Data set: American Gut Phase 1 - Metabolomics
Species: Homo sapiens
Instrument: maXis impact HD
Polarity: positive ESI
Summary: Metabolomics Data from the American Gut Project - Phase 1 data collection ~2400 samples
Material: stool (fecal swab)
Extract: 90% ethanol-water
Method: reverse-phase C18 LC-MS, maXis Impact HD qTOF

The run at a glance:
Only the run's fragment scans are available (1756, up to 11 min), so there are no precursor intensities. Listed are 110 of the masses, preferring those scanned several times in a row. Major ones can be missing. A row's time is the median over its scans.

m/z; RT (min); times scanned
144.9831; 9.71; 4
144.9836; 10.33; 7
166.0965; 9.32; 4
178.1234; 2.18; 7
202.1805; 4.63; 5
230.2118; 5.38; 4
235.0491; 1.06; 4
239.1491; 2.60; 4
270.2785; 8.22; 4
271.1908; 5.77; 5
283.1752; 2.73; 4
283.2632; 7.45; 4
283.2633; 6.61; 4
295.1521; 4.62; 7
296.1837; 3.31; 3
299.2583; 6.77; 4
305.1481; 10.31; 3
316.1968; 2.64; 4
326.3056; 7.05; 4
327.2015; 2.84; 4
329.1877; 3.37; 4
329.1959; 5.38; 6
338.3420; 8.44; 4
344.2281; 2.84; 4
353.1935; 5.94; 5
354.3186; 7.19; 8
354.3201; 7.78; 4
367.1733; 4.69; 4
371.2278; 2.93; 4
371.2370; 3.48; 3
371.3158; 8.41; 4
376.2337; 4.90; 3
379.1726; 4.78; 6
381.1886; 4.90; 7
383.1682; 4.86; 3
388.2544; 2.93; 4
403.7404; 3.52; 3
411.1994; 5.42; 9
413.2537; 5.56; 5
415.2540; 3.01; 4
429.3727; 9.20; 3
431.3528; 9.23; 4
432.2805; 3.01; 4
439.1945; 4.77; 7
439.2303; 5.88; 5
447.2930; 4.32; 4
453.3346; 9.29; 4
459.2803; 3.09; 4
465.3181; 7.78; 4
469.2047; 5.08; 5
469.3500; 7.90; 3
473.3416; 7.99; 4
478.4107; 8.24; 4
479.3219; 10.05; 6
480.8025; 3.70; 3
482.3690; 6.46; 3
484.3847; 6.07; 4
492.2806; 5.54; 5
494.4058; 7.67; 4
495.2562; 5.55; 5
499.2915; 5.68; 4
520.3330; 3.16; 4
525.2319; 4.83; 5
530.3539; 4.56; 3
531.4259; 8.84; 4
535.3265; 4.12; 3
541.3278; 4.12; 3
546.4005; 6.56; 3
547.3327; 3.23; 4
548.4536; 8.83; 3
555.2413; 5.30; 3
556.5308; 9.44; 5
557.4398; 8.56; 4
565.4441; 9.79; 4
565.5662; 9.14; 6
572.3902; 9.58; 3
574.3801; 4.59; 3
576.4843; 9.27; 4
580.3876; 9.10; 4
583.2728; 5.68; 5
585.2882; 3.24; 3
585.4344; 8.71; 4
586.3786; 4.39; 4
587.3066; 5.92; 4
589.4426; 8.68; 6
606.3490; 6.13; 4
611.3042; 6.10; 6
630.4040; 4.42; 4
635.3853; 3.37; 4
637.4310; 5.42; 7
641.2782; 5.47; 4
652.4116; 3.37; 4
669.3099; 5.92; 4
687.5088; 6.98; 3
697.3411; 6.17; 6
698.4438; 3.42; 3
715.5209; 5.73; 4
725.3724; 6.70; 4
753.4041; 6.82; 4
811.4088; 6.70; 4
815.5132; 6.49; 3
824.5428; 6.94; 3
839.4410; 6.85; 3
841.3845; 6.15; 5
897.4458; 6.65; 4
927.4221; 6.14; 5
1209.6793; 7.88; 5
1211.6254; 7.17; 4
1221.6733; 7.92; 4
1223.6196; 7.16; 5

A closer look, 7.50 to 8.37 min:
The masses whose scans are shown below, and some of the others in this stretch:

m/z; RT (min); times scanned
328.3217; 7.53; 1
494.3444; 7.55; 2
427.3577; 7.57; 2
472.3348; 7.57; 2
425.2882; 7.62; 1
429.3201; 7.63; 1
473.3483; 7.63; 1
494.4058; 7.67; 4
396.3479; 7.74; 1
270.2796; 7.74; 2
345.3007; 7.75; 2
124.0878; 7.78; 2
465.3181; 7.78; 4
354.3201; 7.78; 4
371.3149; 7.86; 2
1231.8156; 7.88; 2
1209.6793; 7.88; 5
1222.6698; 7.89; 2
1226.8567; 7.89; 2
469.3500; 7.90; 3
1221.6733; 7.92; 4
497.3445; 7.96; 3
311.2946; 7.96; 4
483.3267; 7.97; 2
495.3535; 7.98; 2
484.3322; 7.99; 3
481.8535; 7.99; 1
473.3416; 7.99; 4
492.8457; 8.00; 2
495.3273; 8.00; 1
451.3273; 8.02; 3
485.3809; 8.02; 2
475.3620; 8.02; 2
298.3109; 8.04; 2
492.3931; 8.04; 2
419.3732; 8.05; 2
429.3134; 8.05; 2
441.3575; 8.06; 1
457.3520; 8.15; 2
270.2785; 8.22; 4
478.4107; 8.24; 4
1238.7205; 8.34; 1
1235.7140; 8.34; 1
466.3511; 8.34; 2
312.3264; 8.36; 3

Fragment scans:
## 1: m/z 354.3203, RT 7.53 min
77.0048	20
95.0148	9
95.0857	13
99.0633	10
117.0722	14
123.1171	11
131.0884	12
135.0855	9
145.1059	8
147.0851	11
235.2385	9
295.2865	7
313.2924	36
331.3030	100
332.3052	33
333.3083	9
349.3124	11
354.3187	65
Fragments with one fitting formula: 123.1171 C9H15+, 95.0857 C7H11+. No formula scored well. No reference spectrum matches.

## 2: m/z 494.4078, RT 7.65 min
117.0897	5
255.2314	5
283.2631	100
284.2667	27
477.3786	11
Mass differences fit NH3 to 477.3786. The ion is C26H56NO7+. Much of the strong signal is not assigned to this ion.

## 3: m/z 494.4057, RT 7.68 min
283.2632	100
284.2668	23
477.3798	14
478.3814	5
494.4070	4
Mass differences fit NH3 to 477.3798. The ion is C26H56NO7+. Much of the strong signal is not assigned to this ion.

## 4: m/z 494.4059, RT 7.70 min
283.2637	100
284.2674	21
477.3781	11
Mass differences fit NH3 to 477.3781. The ion is C26H56NO7+. Much of the strong signal is not assigned to this ion.

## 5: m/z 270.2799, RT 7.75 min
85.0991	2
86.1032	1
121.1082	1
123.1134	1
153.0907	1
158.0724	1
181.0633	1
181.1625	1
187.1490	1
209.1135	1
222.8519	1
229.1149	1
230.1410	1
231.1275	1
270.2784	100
Ion formula probably C17H36NO+. This scan alone may not settle the call.

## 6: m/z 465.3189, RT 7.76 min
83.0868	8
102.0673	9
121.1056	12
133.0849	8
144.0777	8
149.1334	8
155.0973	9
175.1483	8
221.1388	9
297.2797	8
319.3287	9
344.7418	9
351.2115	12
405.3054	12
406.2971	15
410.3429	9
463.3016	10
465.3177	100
Ion formula probably C25H46NaO6+. This scan alone may not settle the call.

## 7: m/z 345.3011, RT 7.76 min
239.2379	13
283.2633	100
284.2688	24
Likely 2-(2-hydroxyethoxy)ethyl hexadecanoate, CCCCCCCCCCCCCCCC(=O)OCCOCCO or a close isomer (C20H40O4, [M+H]+). Confidence 0.79. Likely class: Fatty Acyls.

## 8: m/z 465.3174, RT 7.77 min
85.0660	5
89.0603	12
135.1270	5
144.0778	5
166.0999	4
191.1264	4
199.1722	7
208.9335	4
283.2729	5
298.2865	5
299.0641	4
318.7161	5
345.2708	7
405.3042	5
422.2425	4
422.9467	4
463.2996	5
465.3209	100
Ion formula probably C25H46NaO6+. This scan alone may not settle the call.

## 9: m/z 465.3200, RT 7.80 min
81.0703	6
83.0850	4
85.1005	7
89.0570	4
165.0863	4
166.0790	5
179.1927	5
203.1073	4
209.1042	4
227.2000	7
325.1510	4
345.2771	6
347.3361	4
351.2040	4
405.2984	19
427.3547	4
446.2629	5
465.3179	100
Mass differences fit C2H4O2 to 405.2984. Ion formula probably C25H46NaO6+. This scan alone may not settle the call.

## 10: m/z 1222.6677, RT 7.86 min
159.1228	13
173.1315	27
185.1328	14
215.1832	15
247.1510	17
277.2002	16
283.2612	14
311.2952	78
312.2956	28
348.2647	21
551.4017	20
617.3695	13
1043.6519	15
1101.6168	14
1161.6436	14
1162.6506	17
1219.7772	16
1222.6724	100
Fragments with one fitting formula: 173.1315 C13H17+, 159.1228 C6H15N4O+. No formula scored well. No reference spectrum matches.

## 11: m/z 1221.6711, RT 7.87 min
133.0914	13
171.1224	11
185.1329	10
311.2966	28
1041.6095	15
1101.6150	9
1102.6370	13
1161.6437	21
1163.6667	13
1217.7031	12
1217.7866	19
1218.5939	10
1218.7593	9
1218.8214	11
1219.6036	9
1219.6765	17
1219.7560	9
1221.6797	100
Mass differences fit C2H4O2 to 1161.6437, C6H12O6 to 1041.6095. No formula scored well. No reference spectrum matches.

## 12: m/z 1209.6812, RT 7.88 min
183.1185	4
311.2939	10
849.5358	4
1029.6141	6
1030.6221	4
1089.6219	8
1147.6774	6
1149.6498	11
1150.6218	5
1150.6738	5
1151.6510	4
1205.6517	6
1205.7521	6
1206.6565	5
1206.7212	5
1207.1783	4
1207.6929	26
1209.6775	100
Mass differences fit C6H12O6 to 1029.6141. No formula scored well. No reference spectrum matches.

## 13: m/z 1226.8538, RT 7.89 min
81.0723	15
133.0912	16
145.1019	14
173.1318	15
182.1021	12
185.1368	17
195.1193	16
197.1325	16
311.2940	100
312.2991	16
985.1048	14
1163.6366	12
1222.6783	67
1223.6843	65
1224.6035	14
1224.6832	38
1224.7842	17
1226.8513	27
Fragments with one fitting formula: 173.1318 C13H17+, 145.1019 C11H13+. No formula scored well. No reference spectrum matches.

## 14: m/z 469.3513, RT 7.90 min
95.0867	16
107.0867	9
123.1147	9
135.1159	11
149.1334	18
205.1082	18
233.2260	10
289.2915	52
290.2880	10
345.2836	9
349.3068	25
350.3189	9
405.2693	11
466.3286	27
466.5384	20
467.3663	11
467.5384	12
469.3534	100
Ion formula probably C27H49O6+. This scan alone may not settle the call.

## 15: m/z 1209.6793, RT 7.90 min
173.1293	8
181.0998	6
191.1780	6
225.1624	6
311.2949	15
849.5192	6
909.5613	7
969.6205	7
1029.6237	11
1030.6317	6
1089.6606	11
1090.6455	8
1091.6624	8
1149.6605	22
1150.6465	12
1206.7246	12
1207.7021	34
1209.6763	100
Mass differences fit C2H4O2 to 1149.6605. No formula scored well. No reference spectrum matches.

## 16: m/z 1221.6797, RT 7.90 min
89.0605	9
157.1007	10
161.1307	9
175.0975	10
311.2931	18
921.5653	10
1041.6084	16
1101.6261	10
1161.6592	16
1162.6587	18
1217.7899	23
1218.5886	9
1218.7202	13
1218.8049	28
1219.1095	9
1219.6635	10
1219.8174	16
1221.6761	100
Mass differences fit C2H4O2 to 1161.6592. Fragments with one fitting formula: 157.1007 C12H13+. No formula scored well. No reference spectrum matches.

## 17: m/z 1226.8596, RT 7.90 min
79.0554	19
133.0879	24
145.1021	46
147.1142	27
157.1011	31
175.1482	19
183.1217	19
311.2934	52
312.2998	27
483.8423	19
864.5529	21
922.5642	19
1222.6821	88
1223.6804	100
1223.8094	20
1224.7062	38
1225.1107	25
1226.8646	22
Fragments with one fitting formula: 157.1011 C12H13+. No formula scored well. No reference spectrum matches.

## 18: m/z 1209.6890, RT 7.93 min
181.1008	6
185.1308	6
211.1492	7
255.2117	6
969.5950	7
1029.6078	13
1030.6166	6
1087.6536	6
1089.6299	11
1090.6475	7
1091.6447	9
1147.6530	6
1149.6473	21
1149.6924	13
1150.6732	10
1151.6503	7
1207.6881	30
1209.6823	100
No formula scored well. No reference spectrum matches.

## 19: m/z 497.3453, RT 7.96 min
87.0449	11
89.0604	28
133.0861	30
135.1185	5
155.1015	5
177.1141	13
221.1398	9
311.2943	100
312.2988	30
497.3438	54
Ion formula probably C26H50NaO7+. Confidence 0.57.

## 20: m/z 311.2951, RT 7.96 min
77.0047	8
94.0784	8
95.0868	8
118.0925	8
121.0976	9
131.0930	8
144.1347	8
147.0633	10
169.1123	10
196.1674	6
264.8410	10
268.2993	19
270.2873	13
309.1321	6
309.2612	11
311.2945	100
Ion formula probably C20H39O2+. This scan alone may not settle the call.

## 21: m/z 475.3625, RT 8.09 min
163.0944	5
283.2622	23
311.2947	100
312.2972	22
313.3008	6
Likely 2-[2-[2-(2-octadecanoyloxyethoxy)ethoxy]ethoxy]acetic acid, CCCCCCCCCCCCCCCCCC(=O)OCCOCCOCCOCC(=O)O or a close isomer (C26H50O7, [M+H]+). Confidence 0.79.

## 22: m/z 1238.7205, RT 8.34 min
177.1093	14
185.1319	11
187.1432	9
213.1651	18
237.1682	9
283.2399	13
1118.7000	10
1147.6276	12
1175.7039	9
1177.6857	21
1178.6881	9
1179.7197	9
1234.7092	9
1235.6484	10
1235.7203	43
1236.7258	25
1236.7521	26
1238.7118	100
No formula scored well. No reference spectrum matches.

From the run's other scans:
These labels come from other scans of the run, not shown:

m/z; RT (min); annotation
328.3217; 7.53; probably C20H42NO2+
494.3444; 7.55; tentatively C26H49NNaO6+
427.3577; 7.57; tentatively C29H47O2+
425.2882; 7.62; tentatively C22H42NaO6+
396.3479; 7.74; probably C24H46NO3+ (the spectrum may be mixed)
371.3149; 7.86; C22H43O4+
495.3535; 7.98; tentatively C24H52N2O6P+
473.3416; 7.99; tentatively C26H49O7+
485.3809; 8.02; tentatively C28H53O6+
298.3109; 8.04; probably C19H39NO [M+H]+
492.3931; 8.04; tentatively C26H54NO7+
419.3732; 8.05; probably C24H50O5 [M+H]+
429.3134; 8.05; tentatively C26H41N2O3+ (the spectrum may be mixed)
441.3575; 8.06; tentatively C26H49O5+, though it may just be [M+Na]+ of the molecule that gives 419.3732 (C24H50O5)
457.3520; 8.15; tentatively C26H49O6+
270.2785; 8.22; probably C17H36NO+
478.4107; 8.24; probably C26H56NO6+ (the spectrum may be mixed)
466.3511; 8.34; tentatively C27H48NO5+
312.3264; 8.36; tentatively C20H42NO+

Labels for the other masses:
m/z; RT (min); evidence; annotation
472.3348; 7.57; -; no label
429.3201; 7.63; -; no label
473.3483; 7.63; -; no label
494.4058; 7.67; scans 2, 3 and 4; probably C26H56NO7+ (the spectrum may be mixed)
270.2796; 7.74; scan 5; tentatively C17H36NO+
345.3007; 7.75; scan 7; likely 2-(2-hydroxyethoxy)ethyl hexadecanoate or an isomer, C20H40O4 [M+H]+, usually a lab contaminant
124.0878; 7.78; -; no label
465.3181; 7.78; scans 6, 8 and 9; tentatively C25H46NaO6+
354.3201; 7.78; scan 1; no label
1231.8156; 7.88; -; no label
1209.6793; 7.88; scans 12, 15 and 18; no label
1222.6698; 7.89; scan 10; no label
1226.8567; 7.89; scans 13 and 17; no label
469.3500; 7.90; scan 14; tentatively C27H49O6+
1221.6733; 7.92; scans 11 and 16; no label
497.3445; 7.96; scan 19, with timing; probably [M+Na]+ of the molecule that gives 475.3620 (C26H50O7), usually a lab contaminant
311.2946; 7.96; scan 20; tentatively C20H39O2+
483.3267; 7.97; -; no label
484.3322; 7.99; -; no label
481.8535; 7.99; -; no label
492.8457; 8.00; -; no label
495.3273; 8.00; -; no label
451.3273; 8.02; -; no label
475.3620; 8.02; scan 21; likely 2-[2-[2-(2-octadecanoyloxyethoxy)ethoxy]ethoxy]acetic acid or an isomer, C26H50O7 [M+H]+, usually a lab contaminant
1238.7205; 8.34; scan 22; no label
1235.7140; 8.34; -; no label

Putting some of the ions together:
- At 8.02 min, 2 masses probably come from one molecule, likely 2-[2-[2-(2-octadecanoyloxyethoxy)ethoxy]ethoxy]acetic acid or an isomer (C26H50O7), usually a lab contaminant: 475.3620 [M+H]+ and 497.3445 [M+Na]+.